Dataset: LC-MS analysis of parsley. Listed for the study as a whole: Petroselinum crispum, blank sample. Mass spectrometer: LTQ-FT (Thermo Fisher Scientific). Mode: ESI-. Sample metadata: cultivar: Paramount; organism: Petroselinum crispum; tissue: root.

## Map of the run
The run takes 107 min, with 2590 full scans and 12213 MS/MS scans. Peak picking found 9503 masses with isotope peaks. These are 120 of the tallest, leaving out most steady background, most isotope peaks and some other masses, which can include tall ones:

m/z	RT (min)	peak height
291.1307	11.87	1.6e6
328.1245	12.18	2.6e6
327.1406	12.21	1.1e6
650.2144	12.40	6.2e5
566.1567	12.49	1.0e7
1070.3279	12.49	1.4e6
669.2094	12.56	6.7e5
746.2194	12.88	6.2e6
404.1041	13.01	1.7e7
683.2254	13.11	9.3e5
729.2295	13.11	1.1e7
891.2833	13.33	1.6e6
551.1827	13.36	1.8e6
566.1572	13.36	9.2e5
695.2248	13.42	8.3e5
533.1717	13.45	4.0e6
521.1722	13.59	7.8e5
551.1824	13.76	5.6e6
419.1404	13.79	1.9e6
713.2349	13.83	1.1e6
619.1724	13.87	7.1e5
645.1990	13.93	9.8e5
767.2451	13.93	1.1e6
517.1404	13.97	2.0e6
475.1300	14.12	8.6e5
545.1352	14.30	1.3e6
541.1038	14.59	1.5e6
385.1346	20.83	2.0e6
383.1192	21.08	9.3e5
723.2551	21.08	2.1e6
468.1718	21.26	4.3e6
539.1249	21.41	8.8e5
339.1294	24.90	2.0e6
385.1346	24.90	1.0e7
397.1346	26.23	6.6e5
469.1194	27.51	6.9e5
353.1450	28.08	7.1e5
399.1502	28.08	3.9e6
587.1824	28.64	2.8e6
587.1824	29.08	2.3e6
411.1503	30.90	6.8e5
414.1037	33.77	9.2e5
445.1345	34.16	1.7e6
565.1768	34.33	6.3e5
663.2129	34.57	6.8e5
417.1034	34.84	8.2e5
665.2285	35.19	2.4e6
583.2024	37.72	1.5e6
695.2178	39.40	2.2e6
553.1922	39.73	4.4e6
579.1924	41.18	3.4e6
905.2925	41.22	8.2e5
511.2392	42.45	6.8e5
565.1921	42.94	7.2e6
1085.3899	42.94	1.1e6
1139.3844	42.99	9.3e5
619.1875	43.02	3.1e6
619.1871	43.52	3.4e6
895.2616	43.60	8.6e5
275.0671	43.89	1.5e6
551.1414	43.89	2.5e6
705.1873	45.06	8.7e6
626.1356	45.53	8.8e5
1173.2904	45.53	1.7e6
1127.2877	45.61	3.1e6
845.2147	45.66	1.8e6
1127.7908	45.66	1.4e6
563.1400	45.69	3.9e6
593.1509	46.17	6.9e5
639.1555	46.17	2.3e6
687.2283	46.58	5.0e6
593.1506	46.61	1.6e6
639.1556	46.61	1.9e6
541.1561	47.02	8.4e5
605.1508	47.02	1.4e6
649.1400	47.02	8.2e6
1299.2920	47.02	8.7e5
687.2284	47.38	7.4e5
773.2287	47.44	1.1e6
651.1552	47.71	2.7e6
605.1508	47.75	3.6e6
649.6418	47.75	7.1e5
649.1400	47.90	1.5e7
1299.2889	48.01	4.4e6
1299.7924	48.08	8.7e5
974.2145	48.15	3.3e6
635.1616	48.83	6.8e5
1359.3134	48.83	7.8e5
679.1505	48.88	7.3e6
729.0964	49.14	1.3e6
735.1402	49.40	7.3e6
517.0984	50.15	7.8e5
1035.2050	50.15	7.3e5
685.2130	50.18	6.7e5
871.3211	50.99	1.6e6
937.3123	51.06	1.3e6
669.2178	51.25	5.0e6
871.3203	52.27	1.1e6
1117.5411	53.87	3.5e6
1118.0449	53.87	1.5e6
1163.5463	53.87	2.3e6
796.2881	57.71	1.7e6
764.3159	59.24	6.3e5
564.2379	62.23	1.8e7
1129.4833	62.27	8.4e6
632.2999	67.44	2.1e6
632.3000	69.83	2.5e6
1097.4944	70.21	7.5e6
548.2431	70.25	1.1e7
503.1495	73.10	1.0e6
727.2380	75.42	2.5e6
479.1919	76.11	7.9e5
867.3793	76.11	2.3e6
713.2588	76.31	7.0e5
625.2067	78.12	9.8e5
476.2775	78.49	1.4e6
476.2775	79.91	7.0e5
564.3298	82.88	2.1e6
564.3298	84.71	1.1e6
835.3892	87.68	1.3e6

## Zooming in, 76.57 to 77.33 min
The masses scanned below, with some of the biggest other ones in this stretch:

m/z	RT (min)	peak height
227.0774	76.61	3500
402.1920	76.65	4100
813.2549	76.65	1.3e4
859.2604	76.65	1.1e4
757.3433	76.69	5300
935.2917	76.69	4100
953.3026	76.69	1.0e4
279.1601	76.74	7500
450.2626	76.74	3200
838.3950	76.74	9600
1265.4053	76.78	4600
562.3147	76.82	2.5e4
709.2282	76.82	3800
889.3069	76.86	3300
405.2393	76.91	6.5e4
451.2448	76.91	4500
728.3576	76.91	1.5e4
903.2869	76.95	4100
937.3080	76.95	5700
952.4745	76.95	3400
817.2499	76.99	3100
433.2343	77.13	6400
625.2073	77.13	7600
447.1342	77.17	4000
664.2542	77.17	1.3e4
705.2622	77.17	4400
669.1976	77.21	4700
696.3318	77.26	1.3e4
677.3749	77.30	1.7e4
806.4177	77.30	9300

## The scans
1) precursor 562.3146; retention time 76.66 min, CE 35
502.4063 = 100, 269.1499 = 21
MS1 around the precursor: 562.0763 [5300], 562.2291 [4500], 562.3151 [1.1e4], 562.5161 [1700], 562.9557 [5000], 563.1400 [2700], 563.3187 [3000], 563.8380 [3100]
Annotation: Tentative composition C27H49NO9P-. A better scan would help confirm this. Some main peaks are unassigned, so the spectrum may be mixed. The spectrum may be mixed.

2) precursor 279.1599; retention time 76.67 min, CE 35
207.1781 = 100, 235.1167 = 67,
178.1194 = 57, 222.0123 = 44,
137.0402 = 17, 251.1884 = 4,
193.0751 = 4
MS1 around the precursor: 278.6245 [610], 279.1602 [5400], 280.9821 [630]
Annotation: Tentative composition C16H23O4-. Some main peaks are unassigned, so the spectrum may be mixed.

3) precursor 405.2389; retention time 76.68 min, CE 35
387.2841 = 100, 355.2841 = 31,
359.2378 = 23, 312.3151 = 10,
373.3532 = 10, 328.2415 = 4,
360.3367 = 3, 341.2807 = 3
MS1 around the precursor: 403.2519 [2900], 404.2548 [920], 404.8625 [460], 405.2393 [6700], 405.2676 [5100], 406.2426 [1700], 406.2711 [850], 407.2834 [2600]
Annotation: The ion is C22H33N2O5-. A better scan would help confirm this. Some main peaks are unassigned, so the spectrum may be mixed.

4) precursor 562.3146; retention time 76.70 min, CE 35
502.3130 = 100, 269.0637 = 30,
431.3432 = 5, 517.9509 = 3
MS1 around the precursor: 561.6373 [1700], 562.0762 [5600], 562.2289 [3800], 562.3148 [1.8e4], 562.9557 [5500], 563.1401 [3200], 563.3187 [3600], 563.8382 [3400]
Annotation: Tentative composition C27H49NO9P-. A better scan would help confirm this. The spectrum may be mixed.

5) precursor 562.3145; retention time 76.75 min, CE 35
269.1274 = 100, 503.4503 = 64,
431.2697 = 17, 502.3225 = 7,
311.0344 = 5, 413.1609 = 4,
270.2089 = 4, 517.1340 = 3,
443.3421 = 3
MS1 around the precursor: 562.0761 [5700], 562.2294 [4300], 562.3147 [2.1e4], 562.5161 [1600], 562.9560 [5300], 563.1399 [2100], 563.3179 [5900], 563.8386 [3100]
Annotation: Tentative composition C27H49NO9P-. A better scan would help confirm this. Confidence 0.88.
Peak formulas, by exact mass:
269.1274 C13H19NO5-•
431.2697 C25H37NO5-•

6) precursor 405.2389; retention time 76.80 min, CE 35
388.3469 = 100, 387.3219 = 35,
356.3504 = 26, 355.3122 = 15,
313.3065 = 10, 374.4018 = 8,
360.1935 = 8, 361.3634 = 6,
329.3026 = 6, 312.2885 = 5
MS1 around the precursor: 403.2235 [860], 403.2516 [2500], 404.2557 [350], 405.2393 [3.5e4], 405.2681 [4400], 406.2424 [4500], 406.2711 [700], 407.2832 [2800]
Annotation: The ion is C22H33N2O5-. A better scan would help confirm this. Some main peaks are unassigned, so the spectrum may be mixed.

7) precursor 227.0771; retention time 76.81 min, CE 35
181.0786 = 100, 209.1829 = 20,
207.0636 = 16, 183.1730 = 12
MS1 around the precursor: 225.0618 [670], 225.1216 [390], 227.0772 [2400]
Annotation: The ion is C7H15O8-. Another ion of the same compound would help confirm this. Some main peaks are unassigned, so the spectrum may be mixed.

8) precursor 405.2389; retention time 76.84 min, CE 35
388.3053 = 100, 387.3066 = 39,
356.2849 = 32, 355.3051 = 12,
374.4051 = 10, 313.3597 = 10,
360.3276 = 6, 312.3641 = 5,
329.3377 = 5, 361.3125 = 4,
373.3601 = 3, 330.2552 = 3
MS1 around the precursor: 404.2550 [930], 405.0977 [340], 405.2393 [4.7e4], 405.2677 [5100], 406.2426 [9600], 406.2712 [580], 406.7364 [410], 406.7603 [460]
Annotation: The ion is C22H33N2O5-. A better scan would help confirm this. Some main peaks are unassigned, so the spectrum may be mixed.

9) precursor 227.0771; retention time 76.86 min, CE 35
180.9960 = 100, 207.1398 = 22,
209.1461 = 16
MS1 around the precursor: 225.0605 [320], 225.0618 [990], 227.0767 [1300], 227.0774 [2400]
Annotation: The ion is C7H15O8-. Another ion of the same compound would help confirm this. Some main peaks are unassigned, so the spectrum may be mixed.

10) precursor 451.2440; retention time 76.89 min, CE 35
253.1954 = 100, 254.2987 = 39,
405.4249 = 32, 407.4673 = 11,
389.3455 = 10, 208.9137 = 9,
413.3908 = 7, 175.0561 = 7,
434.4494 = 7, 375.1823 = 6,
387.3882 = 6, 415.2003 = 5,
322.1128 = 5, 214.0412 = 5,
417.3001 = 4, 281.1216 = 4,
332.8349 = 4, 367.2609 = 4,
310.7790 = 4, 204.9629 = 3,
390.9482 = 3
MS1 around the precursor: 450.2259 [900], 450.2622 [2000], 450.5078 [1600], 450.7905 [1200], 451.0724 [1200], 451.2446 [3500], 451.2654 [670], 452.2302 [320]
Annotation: Tentative composition C23H35N2O7-. Another ion of the same compound would help confirm this. Confidence 0.84. The spectrum may be mixed.
Peak formulas, by exact mass:
253.1954 C19H25-
375.1823 C21H27O6-

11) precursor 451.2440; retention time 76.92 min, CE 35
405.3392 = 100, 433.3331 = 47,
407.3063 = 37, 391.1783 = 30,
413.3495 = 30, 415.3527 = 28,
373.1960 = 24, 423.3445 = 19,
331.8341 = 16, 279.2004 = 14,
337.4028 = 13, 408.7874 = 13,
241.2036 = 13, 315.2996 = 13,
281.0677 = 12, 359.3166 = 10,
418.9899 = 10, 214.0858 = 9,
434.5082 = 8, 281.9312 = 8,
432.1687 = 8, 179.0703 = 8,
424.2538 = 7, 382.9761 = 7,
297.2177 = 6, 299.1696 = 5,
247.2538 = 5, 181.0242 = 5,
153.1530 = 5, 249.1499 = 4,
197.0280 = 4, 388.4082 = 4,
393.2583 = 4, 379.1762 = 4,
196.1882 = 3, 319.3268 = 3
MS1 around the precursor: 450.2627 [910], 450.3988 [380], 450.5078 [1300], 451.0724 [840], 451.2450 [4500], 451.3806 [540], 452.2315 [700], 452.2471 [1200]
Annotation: Tentative composition C23H35N2O7-. Another ion of the same compound would help confirm this. Some main peaks are unassigned, so the spectrum may be mixed.

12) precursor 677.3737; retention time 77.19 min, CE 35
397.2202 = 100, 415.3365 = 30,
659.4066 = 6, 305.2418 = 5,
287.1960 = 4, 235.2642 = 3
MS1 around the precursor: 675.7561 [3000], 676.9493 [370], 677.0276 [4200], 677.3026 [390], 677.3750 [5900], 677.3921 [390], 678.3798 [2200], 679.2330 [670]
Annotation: Tentative composition C33H57O14-. Another ion of the same compound would help confirm this.

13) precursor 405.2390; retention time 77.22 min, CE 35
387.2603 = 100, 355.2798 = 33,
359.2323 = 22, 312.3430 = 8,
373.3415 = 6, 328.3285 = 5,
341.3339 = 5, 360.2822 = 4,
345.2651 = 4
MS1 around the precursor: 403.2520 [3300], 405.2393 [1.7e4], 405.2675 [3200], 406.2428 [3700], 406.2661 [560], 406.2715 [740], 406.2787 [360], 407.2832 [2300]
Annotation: The ion is C22H33N2O5-. A better scan would help confirm this. Some main peaks are unassigned, so the spectrum may be mixed.

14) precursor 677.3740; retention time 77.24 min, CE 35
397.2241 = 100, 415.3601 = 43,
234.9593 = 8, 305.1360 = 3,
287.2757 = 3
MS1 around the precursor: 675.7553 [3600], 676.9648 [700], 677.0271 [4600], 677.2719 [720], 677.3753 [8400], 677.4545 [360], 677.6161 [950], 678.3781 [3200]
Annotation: Tentative composition C33H57O14-. Another ion of the same compound would help confirm this. Confidence 0.62.
Peak formulas, by exact mass:
397.2241 C21H33O7-
415.3601 C28H47O2-

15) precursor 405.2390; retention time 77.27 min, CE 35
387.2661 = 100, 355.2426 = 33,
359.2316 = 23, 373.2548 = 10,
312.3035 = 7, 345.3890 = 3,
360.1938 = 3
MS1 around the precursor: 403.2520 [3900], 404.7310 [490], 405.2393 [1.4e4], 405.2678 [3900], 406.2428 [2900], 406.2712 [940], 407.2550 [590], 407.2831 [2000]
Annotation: The ion is C22H33N2O5-. A better scan would help confirm this. Some main peaks are unassigned, so the spectrum may be mixed.

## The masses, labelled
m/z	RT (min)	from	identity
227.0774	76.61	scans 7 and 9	probably C7H15O8- (the spectrum may be mixed)
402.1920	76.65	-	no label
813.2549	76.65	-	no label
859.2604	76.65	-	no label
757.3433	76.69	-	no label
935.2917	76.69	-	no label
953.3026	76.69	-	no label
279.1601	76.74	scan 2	tentatively C16H23O4- (the spectrum may be mixed)
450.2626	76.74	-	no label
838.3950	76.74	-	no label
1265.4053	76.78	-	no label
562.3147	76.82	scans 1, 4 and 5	tentatively C27H49NO9P- (the spectrum may be mixed)
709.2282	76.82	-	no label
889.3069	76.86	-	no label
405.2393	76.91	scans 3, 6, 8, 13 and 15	probably C22H33N2O5- (the spectrum may be mixed)
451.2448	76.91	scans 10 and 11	tentatively C23H35N2O7- (the spectrum may be mixed)
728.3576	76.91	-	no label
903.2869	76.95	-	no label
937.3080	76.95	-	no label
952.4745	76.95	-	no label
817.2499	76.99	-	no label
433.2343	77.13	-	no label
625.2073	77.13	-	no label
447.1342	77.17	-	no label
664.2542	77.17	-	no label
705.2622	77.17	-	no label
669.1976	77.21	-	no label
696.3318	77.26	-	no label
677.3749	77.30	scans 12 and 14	tentatively C33H57O14-
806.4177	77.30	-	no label